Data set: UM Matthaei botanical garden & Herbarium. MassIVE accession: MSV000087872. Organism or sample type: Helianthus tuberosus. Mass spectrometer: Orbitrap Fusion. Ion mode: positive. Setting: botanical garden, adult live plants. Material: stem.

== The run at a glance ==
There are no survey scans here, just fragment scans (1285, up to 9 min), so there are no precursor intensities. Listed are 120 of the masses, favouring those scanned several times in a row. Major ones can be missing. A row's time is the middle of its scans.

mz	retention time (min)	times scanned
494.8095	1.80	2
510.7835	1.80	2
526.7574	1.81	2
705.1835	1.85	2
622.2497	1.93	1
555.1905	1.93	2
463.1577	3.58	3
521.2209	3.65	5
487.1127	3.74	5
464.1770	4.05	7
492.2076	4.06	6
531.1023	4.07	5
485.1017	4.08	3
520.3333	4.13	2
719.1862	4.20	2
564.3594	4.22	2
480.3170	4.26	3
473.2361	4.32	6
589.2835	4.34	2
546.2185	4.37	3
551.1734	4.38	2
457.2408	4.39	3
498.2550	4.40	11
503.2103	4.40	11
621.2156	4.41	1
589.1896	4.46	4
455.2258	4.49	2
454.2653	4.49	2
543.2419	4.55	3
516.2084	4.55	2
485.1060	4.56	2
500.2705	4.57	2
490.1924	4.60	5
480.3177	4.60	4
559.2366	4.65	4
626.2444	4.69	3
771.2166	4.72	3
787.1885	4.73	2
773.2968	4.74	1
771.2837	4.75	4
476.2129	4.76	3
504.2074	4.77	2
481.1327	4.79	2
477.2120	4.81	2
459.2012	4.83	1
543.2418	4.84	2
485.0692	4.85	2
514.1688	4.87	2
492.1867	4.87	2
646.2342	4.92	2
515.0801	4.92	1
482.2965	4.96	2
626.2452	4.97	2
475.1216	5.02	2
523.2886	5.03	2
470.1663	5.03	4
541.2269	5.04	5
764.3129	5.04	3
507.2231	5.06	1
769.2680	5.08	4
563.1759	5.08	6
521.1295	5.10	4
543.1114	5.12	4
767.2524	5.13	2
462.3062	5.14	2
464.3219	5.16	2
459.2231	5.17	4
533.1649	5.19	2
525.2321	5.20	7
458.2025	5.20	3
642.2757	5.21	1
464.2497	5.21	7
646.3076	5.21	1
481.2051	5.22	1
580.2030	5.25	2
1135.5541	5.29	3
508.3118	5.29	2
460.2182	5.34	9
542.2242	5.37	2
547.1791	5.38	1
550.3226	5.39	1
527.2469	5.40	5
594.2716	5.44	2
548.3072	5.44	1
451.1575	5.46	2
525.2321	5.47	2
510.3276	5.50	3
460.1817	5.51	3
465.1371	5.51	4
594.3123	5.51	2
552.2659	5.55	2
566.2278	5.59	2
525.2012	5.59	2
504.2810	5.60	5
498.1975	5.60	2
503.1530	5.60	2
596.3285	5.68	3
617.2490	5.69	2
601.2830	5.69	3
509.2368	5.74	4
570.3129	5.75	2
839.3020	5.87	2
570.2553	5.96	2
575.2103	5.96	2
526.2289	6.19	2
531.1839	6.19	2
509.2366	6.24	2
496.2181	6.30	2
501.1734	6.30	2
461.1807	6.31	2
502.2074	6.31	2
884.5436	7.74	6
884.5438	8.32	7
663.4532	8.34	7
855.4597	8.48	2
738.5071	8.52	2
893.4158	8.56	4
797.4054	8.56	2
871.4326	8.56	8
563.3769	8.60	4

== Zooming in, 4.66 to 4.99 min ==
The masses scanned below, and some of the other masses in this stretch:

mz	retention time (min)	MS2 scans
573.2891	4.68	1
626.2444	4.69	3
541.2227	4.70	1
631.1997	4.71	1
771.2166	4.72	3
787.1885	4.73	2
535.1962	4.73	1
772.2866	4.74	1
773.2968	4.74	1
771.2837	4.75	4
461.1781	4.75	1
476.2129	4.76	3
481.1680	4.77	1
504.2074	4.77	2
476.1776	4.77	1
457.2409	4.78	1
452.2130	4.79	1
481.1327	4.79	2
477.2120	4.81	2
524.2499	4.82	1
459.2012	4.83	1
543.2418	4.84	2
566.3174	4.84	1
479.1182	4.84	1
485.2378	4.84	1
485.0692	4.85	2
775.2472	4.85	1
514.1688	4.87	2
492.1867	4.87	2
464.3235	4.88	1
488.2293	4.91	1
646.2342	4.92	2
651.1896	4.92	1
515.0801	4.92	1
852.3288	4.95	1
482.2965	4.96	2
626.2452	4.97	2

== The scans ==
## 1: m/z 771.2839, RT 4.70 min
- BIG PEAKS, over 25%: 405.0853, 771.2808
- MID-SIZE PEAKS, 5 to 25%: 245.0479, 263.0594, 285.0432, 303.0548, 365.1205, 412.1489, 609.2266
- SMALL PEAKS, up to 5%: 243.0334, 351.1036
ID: Likely formula C37H48O16 ([M+Na]+, ion C37H48NaO16+). This scan alone may not settle the call. (p = 0.92).
Structure candidates for C37H48O16 [M+Na]+, most likely first: COc1cc(C(O)C(CO)Oc2c(OC)cc(C3Oc4c(OC)cc(CCCO)cc4C3CO)cc2OC)ccc1OC1OC(CO)C(O)C(O)C1O (in silico), p=0.11 | COc1cc(CC2COC(c3cc(OC)c(OC(CO)C(O)c4ccc(OC5OC(CO)C(O)C(O)C5O)c(OC)c4)c(OC)c3)C2CO)ccc1O (in silico), p=0.06 | none of these, p=0.83
Fragment ions: m/z 285.0432 C6H14NaO11+ | m/z 351.1036 C24H15O3+ | m/z 365.1205 C16H22NaO8+ | m/z 405.0853 C10H22NaO15+ | m/z 771.2808 precursor

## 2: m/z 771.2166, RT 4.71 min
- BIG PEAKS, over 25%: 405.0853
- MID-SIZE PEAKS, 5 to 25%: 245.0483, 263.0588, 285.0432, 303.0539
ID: Tentative composition C37H39O18+. This scan alone may not settle the call.

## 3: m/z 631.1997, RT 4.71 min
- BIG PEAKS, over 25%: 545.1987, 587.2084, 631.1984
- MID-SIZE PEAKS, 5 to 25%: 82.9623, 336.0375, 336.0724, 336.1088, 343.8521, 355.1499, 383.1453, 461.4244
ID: Neutral losses: C3H2O3 to 545.1987. Tentative formulas, best first: C26H35N2O16+ 0.10.

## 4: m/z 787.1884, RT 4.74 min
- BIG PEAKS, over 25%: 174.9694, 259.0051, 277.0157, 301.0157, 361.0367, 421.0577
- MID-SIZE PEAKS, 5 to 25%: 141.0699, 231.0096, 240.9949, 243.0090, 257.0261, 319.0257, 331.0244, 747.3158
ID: Low-mass fragments fit 141.0699 C11H9+.

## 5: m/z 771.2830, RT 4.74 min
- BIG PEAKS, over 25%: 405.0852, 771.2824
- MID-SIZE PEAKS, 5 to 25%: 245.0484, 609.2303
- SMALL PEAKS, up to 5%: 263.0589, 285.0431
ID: Likely formula C37H48O16 ([M+Na]+, ion C37H48NaO16+). This scan alone may not settle the call. (p = 0.84).
Fragment ions: m/z 285.0431 C6H14NaO11+ | m/z 405.0852 C10H22NaO15+ | m/z 609.2303 C31H38NaO11+ | m/z 771.2824 precursor

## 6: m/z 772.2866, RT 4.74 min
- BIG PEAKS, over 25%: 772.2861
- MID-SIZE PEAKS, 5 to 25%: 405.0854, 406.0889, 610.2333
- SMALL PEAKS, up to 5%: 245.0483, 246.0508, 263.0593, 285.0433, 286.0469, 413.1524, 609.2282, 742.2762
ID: Likely formula C37H48O16 ([M+Na]+, ion C37H48NaO16+). What was isolated is the M+1 isotope of that ion. (p = 0.73)

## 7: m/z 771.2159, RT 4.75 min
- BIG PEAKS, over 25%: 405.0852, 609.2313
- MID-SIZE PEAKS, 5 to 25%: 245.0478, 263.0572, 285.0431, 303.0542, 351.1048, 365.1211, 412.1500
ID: Tentative composition C37H39O18+. This scan alone may not settle the call.

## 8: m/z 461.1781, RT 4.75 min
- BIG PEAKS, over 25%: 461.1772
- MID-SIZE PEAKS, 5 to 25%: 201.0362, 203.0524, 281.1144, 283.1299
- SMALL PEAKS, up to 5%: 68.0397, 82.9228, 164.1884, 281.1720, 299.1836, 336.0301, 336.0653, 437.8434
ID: Tentative composition C22H30NaO9+. (p = 0.76).
Fragment ions: m/z 203.0524 C6H12NaO6+ | m/z 281.1144 C16H18NaO3+ | m/z 281.1720 C14H26NaO4+ | m/z 283.1299 C16H20NaO3+ | m/z 461.1772 precursor

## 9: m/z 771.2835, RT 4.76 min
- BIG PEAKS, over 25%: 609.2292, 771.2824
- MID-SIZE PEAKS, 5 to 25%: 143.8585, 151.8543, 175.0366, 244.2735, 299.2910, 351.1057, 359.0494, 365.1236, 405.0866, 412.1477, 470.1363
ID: Tentative composition C37H48NaO16+. (p = 0.61).
Fragment ions: m/z 175.0366 C8H8NaO3+ | m/z 351.1057 C15H20NaO8+ | m/z 365.1236 C18H21O8+ | m/z 412.1477 C30H20O2+• | m/z 609.2292 C31H38NaO11+ | m/z 771.2824 precursor

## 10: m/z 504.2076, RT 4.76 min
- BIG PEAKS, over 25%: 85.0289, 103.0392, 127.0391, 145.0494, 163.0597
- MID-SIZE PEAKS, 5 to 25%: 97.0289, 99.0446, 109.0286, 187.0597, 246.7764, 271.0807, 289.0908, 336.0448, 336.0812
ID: Likely formula C22H30O12 ([M+NH4]+, ion C22H34NO12+). (p = 0.97). Class: Saccharolipids.
Fragment ions: m/z 85.0289 C4H5O2+ | m/z 97.0289 C5H5O2+ | m/z 99.0446 C5H7O2+ | m/z 103.0392 C4H7O3+ | m/z 109.0286 C6H5O2+ | m/z 127.0391 C6H7O3+ | m/z 145.0494 C6H9O4+ | m/z 163.0597 C6H11O5+ | m/z 187.0597 C8H11O5+ | m/z 271.0807 C12H15O7+

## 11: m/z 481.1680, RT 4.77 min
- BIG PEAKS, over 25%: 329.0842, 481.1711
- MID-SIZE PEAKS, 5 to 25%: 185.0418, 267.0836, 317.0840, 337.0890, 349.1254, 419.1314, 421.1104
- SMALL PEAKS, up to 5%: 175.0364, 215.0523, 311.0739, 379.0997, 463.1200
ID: Tentative composition C21H30NaO11+. (p = 0.51).
Fragment ions: m/z 175.0364 C8H8NaO3+ | m/z 185.0418 C6H10NaO5+ | m/z 215.0523 C7H12NaO6+ | m/z 267.0836 C11H16NaO6+ | m/z 311.0739 C12H16NaO8+ | m/z 317.0840 C11H18NaO9+ | m/z 329.0842 C12H18NaO9+ | m/z 337.0890 C14H18NaO8+ | m/z 349.1254 C16H22NaO7+ | m/z 379.0997 C16H20NaO9+ | m/z 419.1314 C19H24NaO9+ | m/z 421.1104 C18H22NaO10+ | m/z 481.1711 precursor

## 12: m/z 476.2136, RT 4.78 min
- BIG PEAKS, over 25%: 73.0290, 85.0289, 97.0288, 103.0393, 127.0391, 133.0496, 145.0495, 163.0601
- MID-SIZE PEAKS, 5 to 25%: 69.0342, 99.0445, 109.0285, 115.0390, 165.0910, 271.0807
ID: Level 3: C21H30O11 | [M+NH4]+ | 2-(hydroxymethyl)-6-[[3,4,5-trihydroxy-6-(4-prop-2-enylphenoxy)oxan-2-yl]methoxy]oxane-3,4,5-triol or isomer | C=CCc1ccc(OC2OC(COC3OC(CO)C(O)C(O)C3O)C(O)C(O)C2O)cc1.
Fragment ions: m/z 69.0342 C4H5O+ | m/z 85.0289 C4H5O2+ | m/z 97.0288 C5H5O2+ | m/z 99.0445 C5H7O2+ | m/z 103.0393 C4H7O3+ | m/z 109.0285 C6H5O2+ | m/z 127.0391 C6H7O3+ | m/z 145.0495 C6H9O4+ | m/z 163.0601 C6H11O5+ | m/z 271.0807 C12H15O7+

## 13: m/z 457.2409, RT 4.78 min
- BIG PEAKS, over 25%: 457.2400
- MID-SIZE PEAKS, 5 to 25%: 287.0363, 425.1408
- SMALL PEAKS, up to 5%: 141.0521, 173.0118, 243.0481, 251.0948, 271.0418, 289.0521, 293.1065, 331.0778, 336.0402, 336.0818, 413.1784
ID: Composition C21H38NaO9+; not identified further. This scan alone may not settle the call.

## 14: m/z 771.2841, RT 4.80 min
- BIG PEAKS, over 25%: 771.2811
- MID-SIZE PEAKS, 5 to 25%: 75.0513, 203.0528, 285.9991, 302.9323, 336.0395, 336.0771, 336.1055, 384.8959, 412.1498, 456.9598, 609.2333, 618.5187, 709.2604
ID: Composition C37H48NaO16+; not identified further. This scan alone may not settle the call.

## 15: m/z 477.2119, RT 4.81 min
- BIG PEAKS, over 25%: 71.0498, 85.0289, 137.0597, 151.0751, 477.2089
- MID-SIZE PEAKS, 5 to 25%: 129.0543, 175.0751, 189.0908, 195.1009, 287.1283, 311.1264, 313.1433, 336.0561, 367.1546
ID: Low-mass fragments fit 85.0289 C4H5O2+, 71.0498 C4H7O+.

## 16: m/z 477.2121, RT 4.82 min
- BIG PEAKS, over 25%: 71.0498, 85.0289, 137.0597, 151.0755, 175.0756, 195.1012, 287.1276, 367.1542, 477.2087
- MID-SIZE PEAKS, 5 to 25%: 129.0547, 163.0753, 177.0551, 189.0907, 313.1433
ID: Likely formula C25H32O9 ([M+H]+, ion C25H33O9+). (p = 0.83).
Fragment ions: m/z 71.0498 C4H7O+ | m/z 85.0289 C4H5O2+ | m/z 129.0547 C6H9O3+ | m/z 137.0597 C8H9O2+ | m/z 151.0755 C9H11O2+ | m/z 163.0753 C10H11O2+ | m/z 175.0756 C11H11O2+ | m/z 177.0551 C10H9O3+ | m/z 189.0907 C12H13O2+ | m/z 195.1012 C11H15O3+ | m/z 287.1276 C17H19O4+ | m/z 313.1433 C19H21O4+ | m/z 367.1542 C22H23O5+ | m/z 477.2087 precursor

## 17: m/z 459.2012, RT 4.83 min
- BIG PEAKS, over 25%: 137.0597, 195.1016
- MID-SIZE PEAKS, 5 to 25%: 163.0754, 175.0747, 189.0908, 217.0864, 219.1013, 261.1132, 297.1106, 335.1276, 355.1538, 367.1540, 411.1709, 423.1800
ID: Appears at about the same time as scan 16, and the two masses fit one molecule, C25H32O9, as [M+H]+ there and [M+H-H2O]+ here. So this ion is probably C25H31O8+.
Fragment ions: m/z 137.0597 C8H9O2+ | m/z 163.0754 C10H11O2+ | m/z 189.0908 C12H13O2+ | m/z 195.1016 C11H15O3+ | m/z 217.0864 C13H13O3+ | m/z 219.1013 C13H15O3+ | m/z 261.1132 C15H17O4+ | m/z 355.1538 C21H23O5+ | m/z 367.1540 C22H23O5+ | m/z 423.1800 C25H27O6+

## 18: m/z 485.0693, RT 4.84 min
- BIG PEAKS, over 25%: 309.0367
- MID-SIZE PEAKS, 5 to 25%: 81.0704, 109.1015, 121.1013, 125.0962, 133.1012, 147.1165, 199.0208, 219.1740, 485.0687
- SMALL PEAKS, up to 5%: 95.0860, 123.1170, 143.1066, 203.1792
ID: [M+Na]+ of C21H18O12; probably Kaempferol 3-glucuronide, O=C(O)C1OC(Oc2c(-c3ccc(O)cc3)oc3cc(O)cc(O)c3c2=O)C(O)C(O)C1O or a near isomer. (p = 0.80).
Fragment ions: m/z 81.0704 C6H9+ | m/z 95.0860 C7H11+ | m/z 121.1013 C9H13+ | m/z 133.1012 C10H13+ | m/z 199.0208 C6H8NaO6+ | m/z 309.0367 C15H10NaO6+ | m/z 485.0687 precursor

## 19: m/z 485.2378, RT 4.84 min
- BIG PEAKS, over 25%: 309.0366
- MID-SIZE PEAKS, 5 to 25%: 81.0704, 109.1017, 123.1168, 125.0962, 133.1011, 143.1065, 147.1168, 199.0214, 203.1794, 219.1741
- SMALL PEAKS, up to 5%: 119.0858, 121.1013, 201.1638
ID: Tentative composition C24H37O10+. Some main peaks are unassigned, so the spectrum may be mixed.

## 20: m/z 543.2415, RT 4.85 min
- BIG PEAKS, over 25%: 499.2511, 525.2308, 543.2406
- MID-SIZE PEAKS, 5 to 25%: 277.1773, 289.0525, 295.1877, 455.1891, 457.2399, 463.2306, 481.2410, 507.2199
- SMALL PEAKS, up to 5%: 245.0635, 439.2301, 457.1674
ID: Likely formula C24H40O12 ([M+Na]+, ion C24H40NaO12+). (p = 0.89).
Fragment ions: m/z 245.0635 C8H14NaO7+ | m/z 277.1773 C15H26NaO3+ | m/z 289.0525 C9H14NaO9+ | m/z 295.1877 C15H28NaO4+ | m/z 439.2301 C21H36NaO8+ | m/z 455.1891 C20H32NaO10+ | m/z 457.1674 C19H30NaO11+ | m/z 457.2399 C21H38NaO9+ | m/z 463.2306 C23H36NaO8+ | m/z 481.2410 C23H38NaO9+ | m/z 499.2511 C23H40NaO10+ | m/z 525.2308 C24H38NaO11+ | m/z 543.2406 precursor

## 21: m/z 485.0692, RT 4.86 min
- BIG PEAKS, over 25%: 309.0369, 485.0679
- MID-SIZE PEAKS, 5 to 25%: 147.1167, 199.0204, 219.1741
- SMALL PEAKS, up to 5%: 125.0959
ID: Tentatively Kaempferol 3-glucuronide, O=C(O)C1OC(Oc2c(-c3ccc(O)cc3)oc3cc(O)cc(O)c3c2=O)C(O)C(O)C1O or a related isomer (C21H18O12, [M+Na]+). (p = 0.60).
Fragment ions: m/z 309.0369 C15H10NaO6+ | m/z 485.0679 precursor

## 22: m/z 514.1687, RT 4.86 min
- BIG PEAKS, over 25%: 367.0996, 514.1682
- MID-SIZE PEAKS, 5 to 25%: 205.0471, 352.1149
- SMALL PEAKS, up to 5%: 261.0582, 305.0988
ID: Likely formula C24H29NO10 ([M+Na]+, ion C24H29NNaO10+). Another ion of the same compound would help confirm this. (p = 0.90).
Fragment ions: m/z 205.0471 C9H10NaO4+ | m/z 261.0582 C8H14NaO8+ | m/z 305.0988 C14H18NaO6+ | m/z 352.1149 C18H19NNaO5+ | m/z 367.0996 C15H20NaO9+ | m/z 514.1682 precursor

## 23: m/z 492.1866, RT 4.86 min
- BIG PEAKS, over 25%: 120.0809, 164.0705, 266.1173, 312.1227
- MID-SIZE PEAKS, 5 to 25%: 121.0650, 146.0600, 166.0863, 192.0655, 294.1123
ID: Comes out with scan 22, and together they fit one molecule, C24H29NO10, as [M+Na]+ there and [M+H]+ here. So this ion is probably C24H30NO10+.
Structure candidates for C24H29NO10 [M+H]+, most likely first: O=C(O)C(Cc1ccccc1)NC(=O)C(O)C(OC1OC(CO)C(O)C(O)C1O)c1ccccc1 (in silico), p=0.12 | none of these, p=0.88
Fragment ions: m/z 120.0809 C8H10N+ | m/z 121.0650 C8H9O+ | m/z 146.0600 C9H8NO+ | m/z 164.0705 C9H10NO2+ | m/z 166.0863 C9H12NO2+ | m/z 192.0655 C10H10NO3+ | m/z 266.1173 C17H16NO2+ | m/z 294.1123 C18H16NO3+ | m/z 312.1227 C18H18NO4+

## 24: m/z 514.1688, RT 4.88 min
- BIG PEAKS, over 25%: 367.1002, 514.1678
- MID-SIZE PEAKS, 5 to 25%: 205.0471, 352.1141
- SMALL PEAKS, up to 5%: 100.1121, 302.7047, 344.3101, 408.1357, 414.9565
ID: Likely formula C24H29NO10 ([M+Na]+, ion C24H29NNaO10+). Another ion of the same compound would help confirm this. (p = 0.90).
Fragment ions: m/z 100.1121 C6H14N+ | m/z 205.0471 C9H10NaO4+ | m/z 352.1141 C15H21NaO8+• | m/z 367.1002 C15H20NaO9+ | m/z 514.1678 precursor

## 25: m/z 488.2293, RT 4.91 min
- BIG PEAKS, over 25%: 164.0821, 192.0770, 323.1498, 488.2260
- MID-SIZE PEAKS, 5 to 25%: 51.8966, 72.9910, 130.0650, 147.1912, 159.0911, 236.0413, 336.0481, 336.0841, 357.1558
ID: Low-mass fragments fit 130.0650 C9H8N+.

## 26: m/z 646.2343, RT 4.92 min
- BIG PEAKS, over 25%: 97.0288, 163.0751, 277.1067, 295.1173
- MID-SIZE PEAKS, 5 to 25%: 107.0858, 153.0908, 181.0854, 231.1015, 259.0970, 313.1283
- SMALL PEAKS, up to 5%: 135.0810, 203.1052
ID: Likely formula C28H36O16 ([M+NH4]+, ion C28H40NO16+). (p = 0.87).
Fragment ions: m/z 97.0288 C5H5O2+ | m/z 107.0858 C8H11+ | m/z 135.0810 C9H11O+ | m/z 153.0908 C9H13O2+ | m/z 163.0751 C10H11O2+ | m/z 231.1015 C14H15O3+ | m/z 259.0970 C15H15O4+ | m/z 277.1067 C15H17O5+ | m/z 295.1173 C15H19O6+ | m/z 313.1283 C15H21O7+

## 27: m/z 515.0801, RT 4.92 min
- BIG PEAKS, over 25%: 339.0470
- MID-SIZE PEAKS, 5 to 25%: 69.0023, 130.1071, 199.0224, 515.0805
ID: Composition C22H20NaO13+; not identified further. (p = 0.92).
Structure candidates for C22H20O13 [M+Na]+, most likely first: COc1cc(-c2oc3cc(O)cc(O)c3c(=O)c2OC2(O)C(C(=O)O)OCC(O)C2O)ccc1O, p=0.08 | COc1ccc(-c2oc3cc(O)cc(O)c3c(=O)c2O)cc1OC1(O)C(C(=O)O)OCC(O)C1O, p=0.03 | none of these, p=0.89
Fragment ions: m/z 199.0224 C6H8NaO6+ | m/z 339.0470 C16H12NaO7+ | m/z 515.0805 precursor

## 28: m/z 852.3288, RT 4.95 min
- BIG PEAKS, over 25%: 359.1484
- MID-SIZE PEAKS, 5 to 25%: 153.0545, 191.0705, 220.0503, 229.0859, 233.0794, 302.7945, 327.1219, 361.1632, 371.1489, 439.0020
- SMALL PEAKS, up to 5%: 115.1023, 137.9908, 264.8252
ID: Tentative composition C40H54NO19+. (p = 0.51).
Fragment ions: m/z 153.0545 C8H9O3+ | m/z 191.0705 C11H11O3+ | m/z 229.0859 C14H13O3+ | m/z 327.1219 C19H19O5+ | m/z 359.1484 C20H23O6+ | m/z 371.1489 C21H23O6+ | m/z 439.0020 C13H11O17+

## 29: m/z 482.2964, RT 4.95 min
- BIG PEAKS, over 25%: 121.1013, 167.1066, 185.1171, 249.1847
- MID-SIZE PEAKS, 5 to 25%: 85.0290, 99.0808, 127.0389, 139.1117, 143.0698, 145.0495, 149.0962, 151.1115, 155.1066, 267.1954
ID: Tentative formulas, best first: C22H44NO10+ 0.74. Top candidate: [M+NH4]+ of C22H40O10. If C22H44NO10+: assigned ions: 249.1847 C16H25O2+, 185.1171 C10H17O3+, 167.1066 C10H15O2+, 155.1066 C9H15O2+, 151.1115 C10H15O+, 149.0962 C10H13O+, 145.0495 C6H9O4+, 143.0698 C7H11O3+, 139.1117 C9H15O+, 127.0389 C6H7O3+, 121.1013 C9H13+, 99.0808 C6H11O+, 85.0290 C4H5O2+.

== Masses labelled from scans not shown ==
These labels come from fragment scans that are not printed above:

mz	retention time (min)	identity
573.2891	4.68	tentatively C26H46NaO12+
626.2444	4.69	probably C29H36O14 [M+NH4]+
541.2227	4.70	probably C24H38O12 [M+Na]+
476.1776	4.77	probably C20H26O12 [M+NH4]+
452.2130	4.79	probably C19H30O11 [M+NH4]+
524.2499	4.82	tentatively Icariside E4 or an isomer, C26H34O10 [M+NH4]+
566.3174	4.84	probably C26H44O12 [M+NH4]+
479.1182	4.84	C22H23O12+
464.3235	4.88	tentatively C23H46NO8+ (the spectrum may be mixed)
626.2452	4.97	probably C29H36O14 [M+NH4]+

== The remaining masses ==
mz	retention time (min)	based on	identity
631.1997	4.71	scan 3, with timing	probably [M+Na]+ of the molecule that gives 626.2444 (C29H36O14)
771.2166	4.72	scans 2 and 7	tentatively C37H39O18+
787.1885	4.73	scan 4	not assigned
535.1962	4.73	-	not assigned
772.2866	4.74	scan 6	perhaps an isotope peak of C37H48NaO16+
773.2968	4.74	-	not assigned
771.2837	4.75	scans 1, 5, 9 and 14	probably C37H48O16 [M+Na]+
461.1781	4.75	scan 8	tentatively C22H30NaO9+
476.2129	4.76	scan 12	tentatively 2-(hydroxymethyl)-6-[[3,4,5-trihydroxy-6-(4-prop-2-enylphenoxy)oxan-2-yl]methoxy]oxane-3,4,5-triol or an isomer, C21H30O11 [M+NH4]+
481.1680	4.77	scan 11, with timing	probably [M+Na]+ of the molecule that gives 476.2129 (C21H30O11)
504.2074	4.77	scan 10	probably C22H30O12 [M+NH4]+
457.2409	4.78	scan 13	probably C21H38NaO9+
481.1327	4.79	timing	probably [M+Na]+ of the molecule that gives 476.1776 (C20H26O12)
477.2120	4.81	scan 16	probably C25H32O9 [M+H]+
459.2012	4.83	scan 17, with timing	probably [M+H-H2O]+ of the molecule that gives 477.2120 (C25H32O9)
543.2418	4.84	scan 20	probably C24H40O12 [M+Na]+
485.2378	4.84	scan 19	tentatively C24H37O10+ (the spectrum may be mixed)
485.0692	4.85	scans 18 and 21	likely Kaempferol 3-glucuronide or an isomer, C21H18O12 [M+Na]+
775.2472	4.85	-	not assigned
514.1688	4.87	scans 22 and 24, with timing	probably [M+Na]+ of the molecule that gives 492.1867 (C24H29NO10)
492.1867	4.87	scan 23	probably C24H29NO10 [M+H]+
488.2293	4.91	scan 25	not assigned
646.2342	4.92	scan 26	probably C28H36O16 [M+NH4]+
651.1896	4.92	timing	probably [M+Na]+ of the molecule that gives 646.2342 (C28H36O16)
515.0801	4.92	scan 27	C22H20NaO13+
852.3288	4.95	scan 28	tentatively C40H54NO19+
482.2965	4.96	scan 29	not assigned

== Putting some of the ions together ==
- At 4.69 min, 2 masses probably come from one molecule, C29H36O14: 626.2444 [M+NH4]+ and 631.1997 [M+Na]+.
- At 4.76 min, 2 masses probably come from one molecule, tentatively 2-(hydroxymethyl)-6-[[3,4,5-trihydroxy-6-(4-prop-2-enylphenoxy)oxan-2-yl]methoxy]oxane-3,4,5-triol or an isomer (C21H30O11): 476.2129 [M+NH4]+ and 481.1680 [M+Na]+.
- At 4.77 min, 2 masses probably come from one molecule, C20H26O12: 476.1776 [M+NH4]+ and 481.1327 [M+Na]+.
- At 4.81 min, 2 masses probably come from one molecule, C25H32O9: 477.2120 [M+H]+ and 459.2012 [M+H-H2O]+.
- At 4.87 min, 2 masses probably come from one molecule, C24H29NO10: 492.1867 [M+H]+ and 514.1688 [M+Na]+.
- At 4.92 min, 2 masses probably come from one molecule, C28H36O16: 646.2342 [M+NH4]+ and 651.1896 [M+Na]+.